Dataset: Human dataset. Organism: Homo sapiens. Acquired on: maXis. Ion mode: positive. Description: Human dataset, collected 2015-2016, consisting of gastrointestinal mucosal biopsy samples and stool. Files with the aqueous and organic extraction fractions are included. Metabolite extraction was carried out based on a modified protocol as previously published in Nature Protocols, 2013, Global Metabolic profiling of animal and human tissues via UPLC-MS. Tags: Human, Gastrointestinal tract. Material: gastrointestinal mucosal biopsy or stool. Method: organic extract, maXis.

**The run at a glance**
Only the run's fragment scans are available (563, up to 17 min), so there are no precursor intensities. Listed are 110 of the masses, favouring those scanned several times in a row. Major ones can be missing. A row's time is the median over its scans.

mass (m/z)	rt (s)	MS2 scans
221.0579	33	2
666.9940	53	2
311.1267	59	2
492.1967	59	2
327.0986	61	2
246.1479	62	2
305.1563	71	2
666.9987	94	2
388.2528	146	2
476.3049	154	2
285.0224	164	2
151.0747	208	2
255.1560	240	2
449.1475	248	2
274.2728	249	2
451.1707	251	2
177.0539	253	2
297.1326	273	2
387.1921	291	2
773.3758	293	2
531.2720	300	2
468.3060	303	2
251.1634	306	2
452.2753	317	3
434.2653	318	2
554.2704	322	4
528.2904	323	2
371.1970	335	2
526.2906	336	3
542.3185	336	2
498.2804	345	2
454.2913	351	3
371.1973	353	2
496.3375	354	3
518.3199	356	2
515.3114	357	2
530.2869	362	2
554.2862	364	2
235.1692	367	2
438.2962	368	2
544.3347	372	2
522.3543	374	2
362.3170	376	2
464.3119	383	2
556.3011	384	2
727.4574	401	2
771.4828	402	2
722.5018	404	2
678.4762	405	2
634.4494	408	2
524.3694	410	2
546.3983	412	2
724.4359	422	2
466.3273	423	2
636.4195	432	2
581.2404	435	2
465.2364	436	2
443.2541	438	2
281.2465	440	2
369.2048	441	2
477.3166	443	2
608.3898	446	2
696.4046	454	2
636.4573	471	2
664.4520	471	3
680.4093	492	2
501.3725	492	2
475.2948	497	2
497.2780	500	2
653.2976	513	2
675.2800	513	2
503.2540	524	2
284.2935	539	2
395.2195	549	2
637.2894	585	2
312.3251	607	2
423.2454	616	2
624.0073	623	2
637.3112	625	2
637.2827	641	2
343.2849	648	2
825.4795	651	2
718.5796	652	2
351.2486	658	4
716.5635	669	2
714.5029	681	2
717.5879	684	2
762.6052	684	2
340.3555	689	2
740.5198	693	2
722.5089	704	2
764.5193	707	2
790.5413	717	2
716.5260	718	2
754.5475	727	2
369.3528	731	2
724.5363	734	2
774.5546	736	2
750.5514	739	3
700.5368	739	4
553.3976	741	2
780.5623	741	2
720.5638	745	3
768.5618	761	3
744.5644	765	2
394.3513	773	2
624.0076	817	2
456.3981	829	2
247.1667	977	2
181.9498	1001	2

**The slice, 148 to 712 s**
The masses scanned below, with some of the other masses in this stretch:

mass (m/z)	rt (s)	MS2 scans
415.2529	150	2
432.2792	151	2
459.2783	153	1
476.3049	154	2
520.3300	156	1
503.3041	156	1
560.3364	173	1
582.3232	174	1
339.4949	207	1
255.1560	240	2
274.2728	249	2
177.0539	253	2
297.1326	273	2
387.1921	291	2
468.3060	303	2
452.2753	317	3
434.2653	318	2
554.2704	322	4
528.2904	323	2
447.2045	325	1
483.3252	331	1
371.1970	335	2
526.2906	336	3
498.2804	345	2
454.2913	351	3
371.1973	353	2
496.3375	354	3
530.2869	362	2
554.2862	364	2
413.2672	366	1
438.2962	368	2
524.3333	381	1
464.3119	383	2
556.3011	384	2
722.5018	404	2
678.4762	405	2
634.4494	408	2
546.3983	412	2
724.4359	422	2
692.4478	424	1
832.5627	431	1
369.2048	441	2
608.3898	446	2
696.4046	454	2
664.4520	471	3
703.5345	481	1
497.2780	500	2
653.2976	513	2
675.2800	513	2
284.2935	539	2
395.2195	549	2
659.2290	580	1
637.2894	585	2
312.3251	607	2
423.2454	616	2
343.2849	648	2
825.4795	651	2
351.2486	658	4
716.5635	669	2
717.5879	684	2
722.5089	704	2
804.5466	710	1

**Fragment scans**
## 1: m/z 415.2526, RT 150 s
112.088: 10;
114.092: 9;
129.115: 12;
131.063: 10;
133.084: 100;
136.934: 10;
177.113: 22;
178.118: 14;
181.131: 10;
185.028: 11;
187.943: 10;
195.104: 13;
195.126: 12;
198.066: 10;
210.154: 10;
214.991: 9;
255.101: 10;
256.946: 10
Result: Tentatively Nonaethylene glycol, OCCOCCOCCOCCOCCOCCOCCOCCOCCO (C18H38O10, [M+H]+). A better scan would help confirm this.
Possible structures for C18H38O10 [M+H]+ (probability):
- Nonaethylene glycol, OCCOCCOCCOCCOCCOCCOCCOCCOCCO (0.59)
- something else (0.41)
Annotated peaks:
- 185.028 = C4H9O8+
- 177.113 = C8H17O4+
- 133.084 = C6H13O3+

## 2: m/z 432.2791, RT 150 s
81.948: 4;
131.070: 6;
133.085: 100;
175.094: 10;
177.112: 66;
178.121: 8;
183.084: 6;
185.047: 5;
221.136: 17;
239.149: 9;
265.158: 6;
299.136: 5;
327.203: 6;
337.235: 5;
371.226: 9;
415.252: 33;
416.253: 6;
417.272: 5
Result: Comes out with scan 1, and the two masses fit one molecule, C18H38O10, as [M+H]+ there and [M+NH4]+ here. Nonaethylene glycol, OCCOCCOCCOCCOCCOCCOCCOCCOCCO or a close isomer (C18H38O10, [M+NH4]+). Class: Organooxygen compounds.
Possible structures for C18H38O10 [M+NH4]+ (probability):
- Nonaethylene glycol, OCCOCCOCCOCCOCCOCCOCCOCCOCCO (0.44)
- something else (0.56)
Annotated peaks:
- 415.252 = C18H39O10+ (loss of NH3)
- 371.226 = C16H35O9+ (loss of C2H7NO)
- 239.149 = C10H23O6+ (loss of C8H19NO4)
- 221.136 = C10H21O5+
- 178.121 = C11H16NO+
- 177.112 = C8H17O4+
- 133.085 = C6H13O3+
- 131.070 = C6H11O3+

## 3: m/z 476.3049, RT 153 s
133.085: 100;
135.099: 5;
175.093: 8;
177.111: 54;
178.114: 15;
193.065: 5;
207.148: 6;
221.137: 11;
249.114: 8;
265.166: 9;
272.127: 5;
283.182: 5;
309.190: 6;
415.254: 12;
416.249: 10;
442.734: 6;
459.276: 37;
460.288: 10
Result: Likely decaethylene glycol, OCCOCCOCCOCCOCCOCCOCCOCCOCCOCCO or a close isomer (C20H42O11, [M+NH4]+).
Possible structures for C20H42O11 [M+NH4]+ (probability):
- decaethylene glycol, OCCOCCOCCOCCOCCOCCOCCOCCOCCOCCO (0.40)
- something else (0.60)
Annotated peaks:
- 459.276 = C20H43O11+ (loss of NH3)
- 416.249 = C17H38NO10+ (loss of C3H8O)
- 415.254 = C18H39O10+ (loss of C2H7NO)
- 221.137 = C10H21O5+
- 193.065 = C14H9O+
- 177.111 = C8H17O4+
- 133.085 = C6H13O3+

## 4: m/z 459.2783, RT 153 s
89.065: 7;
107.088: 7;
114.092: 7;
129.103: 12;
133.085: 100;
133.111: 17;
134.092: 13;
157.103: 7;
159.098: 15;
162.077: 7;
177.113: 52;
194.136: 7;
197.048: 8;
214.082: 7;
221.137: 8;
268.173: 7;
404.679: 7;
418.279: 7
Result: Appears at about the same time as scan 3, and the two masses fit one molecule, C20H42O11, as [M+NH4]+ there and [M+H]+ here. Going by this scan only: Small ions: 129.103 C6H13N2O+, 114.092 C6H12NO+.

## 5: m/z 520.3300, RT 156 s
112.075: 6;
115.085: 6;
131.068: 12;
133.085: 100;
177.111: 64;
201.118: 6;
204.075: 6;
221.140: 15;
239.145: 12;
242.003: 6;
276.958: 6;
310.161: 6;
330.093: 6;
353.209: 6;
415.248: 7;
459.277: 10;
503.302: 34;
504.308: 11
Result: Likely undecaethylene glycol, OCCOCCOCCOCCOCCOCCOCCOCCOCCOCCOCCO (C22H46O12, [M+NH4]+).
Possible structures for C22H46O12 [M+NH4]+ (probability):
- undecaethylene glycol, OCCOCCOCCOCCOCCOCCOCCOCCOCCOCCOCCO (0.85)
- something else (0.15)
Annotated peaks:
- 503.302 = C22H47O12+ (loss of NH3)
- 459.277 = C20H43O11+ (*OCCOCCOCCOCCOCCOCCOCCOCCOCCOCCO)
- 177.111 = C8H17O4+ (*CCOCCOCCOCCO)
- 133.085 = C6H13O3+ (*CCOCCOCCO)

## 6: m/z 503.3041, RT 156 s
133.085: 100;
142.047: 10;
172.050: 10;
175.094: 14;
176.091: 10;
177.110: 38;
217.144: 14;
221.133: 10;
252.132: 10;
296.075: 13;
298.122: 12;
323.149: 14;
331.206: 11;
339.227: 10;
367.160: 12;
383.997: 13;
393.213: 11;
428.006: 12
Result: Appears at about the same time as scan 5, and the two masses fit one molecule, C22H46O12, as [M+NH4]+ there and [M+H]+ here. So this ion is probably C22H47O12+.

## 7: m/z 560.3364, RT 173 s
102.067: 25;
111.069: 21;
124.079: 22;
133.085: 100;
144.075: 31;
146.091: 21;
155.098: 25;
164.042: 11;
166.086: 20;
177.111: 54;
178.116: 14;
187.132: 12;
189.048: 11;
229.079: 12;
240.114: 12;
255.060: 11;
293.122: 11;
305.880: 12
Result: Small ions: 146.091 C5H12N3O2+, 144.075 C5H10N3O2+.

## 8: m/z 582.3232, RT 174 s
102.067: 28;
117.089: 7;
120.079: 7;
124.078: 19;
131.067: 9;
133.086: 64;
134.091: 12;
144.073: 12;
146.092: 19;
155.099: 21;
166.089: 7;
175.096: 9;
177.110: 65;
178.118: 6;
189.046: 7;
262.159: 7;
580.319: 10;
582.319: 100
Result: Best ion formula, uncertain: C24H53ClNO12+.

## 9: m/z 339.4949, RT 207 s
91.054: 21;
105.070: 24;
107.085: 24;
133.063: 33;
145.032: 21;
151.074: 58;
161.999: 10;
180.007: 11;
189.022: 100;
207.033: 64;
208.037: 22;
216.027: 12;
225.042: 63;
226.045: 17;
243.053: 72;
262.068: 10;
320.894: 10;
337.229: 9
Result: Small ions: 107.085 C8H11+, 105.070 C8H9+, 91.054 C7H7+.

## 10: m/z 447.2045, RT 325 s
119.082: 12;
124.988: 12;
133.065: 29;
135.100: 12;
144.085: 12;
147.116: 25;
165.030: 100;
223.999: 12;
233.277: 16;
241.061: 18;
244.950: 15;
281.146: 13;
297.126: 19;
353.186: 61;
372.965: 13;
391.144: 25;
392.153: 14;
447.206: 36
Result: Mass differences fit C4H8 to 391.144. Small ions: 135.100 C6H15O3+.

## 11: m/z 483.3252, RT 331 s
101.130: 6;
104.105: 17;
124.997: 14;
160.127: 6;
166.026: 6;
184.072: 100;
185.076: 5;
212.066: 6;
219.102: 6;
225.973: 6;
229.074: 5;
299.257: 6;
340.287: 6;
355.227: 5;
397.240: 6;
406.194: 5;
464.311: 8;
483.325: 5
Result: Small ions: 104.105 C5H14NO+.

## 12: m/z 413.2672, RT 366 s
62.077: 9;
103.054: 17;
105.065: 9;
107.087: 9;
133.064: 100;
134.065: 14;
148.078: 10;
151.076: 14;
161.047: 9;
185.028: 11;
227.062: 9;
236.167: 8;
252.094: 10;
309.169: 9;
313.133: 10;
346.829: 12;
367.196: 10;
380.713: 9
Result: Best ion formula, uncertain: C26H37O4+.
Annotated peaks:
- 151.076 = C9H11O2+
- 133.064 = C9H9O+
- 103.054 = C8H7+

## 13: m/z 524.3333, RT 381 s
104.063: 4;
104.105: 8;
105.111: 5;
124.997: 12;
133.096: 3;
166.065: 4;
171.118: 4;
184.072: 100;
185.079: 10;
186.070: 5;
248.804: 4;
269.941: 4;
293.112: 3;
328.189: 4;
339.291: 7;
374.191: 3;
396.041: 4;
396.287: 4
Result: A weak lead: PC 17:0, C25H50NO8P, [M+H]+.
Annotated peaks:
- 328.189 = C13H31NO6P+ (loss of C12H20O2)
- 185.079 = C9H13O4+
- 184.072 = C5H15NO4P+

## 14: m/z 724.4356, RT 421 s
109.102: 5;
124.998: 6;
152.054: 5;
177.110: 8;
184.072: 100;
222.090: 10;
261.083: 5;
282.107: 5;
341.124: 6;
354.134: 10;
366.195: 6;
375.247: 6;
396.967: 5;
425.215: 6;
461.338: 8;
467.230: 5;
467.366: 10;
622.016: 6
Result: Tentative formulas, best first: C35H67NO12P+, score 0.14.

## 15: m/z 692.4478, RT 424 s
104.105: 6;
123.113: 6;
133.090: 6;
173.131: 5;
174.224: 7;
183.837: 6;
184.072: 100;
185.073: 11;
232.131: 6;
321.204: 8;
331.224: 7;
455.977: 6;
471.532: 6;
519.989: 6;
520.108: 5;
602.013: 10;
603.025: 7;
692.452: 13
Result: Best ion formula, uncertain: C35H67NO10P+.
Annotated peaks:
- 692.452 = precursor
- 331.224 = C21H31O3+
- 321.204 = C19H29O4+
- 184.072 = C5H15NO4P+
- 173.131 = C13H17+

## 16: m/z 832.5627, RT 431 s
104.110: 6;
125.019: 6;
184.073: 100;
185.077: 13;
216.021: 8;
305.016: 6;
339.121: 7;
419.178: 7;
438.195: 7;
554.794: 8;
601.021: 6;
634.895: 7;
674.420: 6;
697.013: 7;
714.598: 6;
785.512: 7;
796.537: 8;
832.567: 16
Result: Best ion formula, uncertain: C44H83NO11P+. A better scan would help confirm this.
Possible structures for C44H82NO11P [M+H]+ (probability):
- p-isopgf2-pc, CCCCCCCCCCCCCCCC(=O)OCC(COP(=O)([O-])OCC[N+](C)(C)C)OC(=O)CCCC=CCC1C(O)CC(O)C1C=CC(O)CCCCC (0.16)
- CCCCCCCCCCCCCCCCOCC(COP(=O)([O-])OCC[N+](C)(C)C)OC(=O)CCCC=CCC1C2CC(OO2)C1C=CC(CCCCC)OO (0.03)
- CCC=CCC(O)C=CC1OC(O)CC(O)C1CC=CCCCC(=O)OC(COCCCCCCCCCCCCCCCC)COP(=O)([O-])OCC[N+](C)(C)C (0.03)
- something else (0.78)
Annotated peaks:
- 832.567 = precursor
- 184.073 = C5H15NO4P+

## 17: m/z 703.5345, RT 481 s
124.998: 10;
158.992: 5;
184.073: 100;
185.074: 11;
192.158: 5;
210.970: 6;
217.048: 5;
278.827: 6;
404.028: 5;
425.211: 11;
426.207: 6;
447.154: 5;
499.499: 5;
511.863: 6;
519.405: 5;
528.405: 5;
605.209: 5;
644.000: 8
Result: A weak lead: PC O-30:3, C38H72NO7P, [M+NH4]+.
Annotated peaks:
- 192.158 = C9H22NO3+
- 184.073 = C5H15NO4P+

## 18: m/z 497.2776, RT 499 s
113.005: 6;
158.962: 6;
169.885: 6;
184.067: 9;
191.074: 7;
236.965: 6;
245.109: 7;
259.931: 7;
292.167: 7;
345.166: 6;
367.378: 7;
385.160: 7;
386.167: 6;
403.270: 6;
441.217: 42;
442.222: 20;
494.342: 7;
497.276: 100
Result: Best ion formula, uncertain: C28H43NaO4P+. Another ion of the same compound would help confirm this.

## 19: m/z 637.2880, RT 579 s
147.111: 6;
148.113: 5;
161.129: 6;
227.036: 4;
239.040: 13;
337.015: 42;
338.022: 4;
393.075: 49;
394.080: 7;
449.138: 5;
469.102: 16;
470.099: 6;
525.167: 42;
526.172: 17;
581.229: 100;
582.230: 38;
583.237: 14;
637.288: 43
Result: Mass differences fit C4H8 to 581.229. Small ions: 147.111 C6H15N2O2+.

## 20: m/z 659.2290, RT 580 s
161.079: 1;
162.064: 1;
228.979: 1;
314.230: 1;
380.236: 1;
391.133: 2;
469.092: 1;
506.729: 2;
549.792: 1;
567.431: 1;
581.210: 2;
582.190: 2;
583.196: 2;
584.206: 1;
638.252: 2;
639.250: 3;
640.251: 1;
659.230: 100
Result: Best ion formula, uncertain: C31H40NaO14+.

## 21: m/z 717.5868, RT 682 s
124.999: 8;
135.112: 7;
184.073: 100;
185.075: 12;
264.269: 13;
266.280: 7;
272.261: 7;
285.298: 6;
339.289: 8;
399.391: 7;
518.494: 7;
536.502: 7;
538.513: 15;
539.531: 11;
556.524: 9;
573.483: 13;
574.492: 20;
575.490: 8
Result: C40H82N2O6P+; most likely C40H81N2O6P as [M+H]+. No structure assigned.
Annotated peaks:
- 574.492 = C33H69NO4P+ (loss of C7H13NO2)
- 536.502 = C34H66NO3+ (loss of C6H16NO3P)
- 518.494 = C34H64NO2+
- 399.391 = C24H51N2O2+
- 264.269 = C18H34N+
- 184.073 = C5H15NO4P+
- 135.112 = C5H15N2O2+

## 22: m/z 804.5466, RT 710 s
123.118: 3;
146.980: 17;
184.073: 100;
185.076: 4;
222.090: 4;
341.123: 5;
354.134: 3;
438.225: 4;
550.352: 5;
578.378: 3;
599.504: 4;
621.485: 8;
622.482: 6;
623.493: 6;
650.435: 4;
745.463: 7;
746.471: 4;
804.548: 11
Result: Probably PC 38:7, C46H78NO8P, as [M+H]+.
Annotated peaks:
- 804.548 = precursor
- 599.504 = C39H67O4+
- 550.352 = C27H53NO8P+
- 184.073 = C5H15NO4P+

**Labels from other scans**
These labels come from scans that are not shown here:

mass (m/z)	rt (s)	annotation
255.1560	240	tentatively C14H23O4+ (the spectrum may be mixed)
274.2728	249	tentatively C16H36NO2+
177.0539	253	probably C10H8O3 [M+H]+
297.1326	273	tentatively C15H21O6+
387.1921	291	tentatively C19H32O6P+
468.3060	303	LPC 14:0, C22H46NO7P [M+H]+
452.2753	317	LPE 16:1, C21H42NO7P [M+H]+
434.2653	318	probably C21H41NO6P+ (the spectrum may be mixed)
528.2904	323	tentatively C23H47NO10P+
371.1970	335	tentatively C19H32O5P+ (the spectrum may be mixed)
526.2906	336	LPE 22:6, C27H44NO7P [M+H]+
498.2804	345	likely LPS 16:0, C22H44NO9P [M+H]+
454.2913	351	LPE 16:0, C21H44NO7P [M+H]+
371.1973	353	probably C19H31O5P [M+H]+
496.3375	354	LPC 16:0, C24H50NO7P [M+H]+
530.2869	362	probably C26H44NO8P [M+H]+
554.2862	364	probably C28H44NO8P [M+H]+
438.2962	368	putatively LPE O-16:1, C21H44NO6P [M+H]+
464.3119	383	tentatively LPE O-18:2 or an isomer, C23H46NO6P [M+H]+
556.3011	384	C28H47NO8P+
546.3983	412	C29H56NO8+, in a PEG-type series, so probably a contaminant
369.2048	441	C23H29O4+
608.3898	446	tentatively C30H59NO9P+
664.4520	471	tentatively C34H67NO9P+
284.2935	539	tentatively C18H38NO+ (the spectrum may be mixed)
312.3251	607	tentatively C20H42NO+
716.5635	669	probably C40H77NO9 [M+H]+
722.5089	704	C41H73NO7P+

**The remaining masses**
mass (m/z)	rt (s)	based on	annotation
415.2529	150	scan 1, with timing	probably [M+H]+ of the molecule that gives 432.2792 (Nonaethylene glycol or an isomer), usually a lab contaminant
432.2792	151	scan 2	Nonaethylene glycol or an isomer, C18H38O10 [M+NH4]+, usually a lab contaminant
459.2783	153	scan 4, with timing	probably [M+H]+ of the molecule that gives 476.3049 (likely decaethylene glycol or an isomer), usually a lab contaminant
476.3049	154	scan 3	likely decaethylene glycol or an isomer, C20H42O11 [M+NH4]+, usually a lab contaminant
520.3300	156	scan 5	likely undecaethylene glycol, C22H46O12 [M+NH4]+, usually a lab contaminant
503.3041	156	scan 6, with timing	probably [M+H]+ of the molecule that gives 520.3300 (likely undecaethylene glycol), usually a lab contaminant
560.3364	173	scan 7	not assigned
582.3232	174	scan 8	tentatively C24H53ClNO12+
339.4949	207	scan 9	not assigned
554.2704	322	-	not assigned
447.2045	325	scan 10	not assigned
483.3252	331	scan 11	not assigned
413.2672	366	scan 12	tentatively C26H37O4+
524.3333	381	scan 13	tentatively PC 17:0, C25H50NO8P [M+H]+
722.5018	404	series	probably an ethoxylated polymer, in a series 44.026 Da apart in neutral mass
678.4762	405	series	probably an ethoxylated polymer, in a series 44.026 Da apart in neutral mass
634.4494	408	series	probably an ethoxylated polymer, in a series 44.026 Da apart in neutral mass
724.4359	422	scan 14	not assigned
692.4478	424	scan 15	tentatively C35H67NO10P+
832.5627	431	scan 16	tentatively C44H83NO11P+
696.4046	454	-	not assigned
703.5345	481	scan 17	tentatively PC O-30:3, C38H72NO7P [M+NH4]+
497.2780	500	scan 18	tentatively C28H43NaO4P+
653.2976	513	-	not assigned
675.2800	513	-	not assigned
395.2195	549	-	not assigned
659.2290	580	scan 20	tentatively C31H40NaO14+
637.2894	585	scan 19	not assigned
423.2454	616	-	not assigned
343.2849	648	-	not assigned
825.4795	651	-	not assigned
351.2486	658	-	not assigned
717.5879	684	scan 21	probably C40H81N2O6P [M+H]+
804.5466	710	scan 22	likely PC 38:7, C46H78NO8P [M+H]+

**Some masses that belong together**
- At 151 s, 2 masses probably come from one molecule, Nonaethylene glycol or an isomer (C18H38O10), usually a lab contaminant: 432.2792 [M+NH4]+ and 415.2529 [M+H]+.
- At 154 s, 2 masses probably come from one molecule, likely decaethylene glycol or an isomer (C20H42O11), usually a lab contaminant: 476.3049 [M+NH4]+ and 459.2783 [M+H]+.
- At 156 s, 2 masses probably come from one molecule, likely undecaethylene glycol (C22H46O12), usually a lab contaminant: 520.3300 [M+NH4]+ and 503.3041 [M+H]+.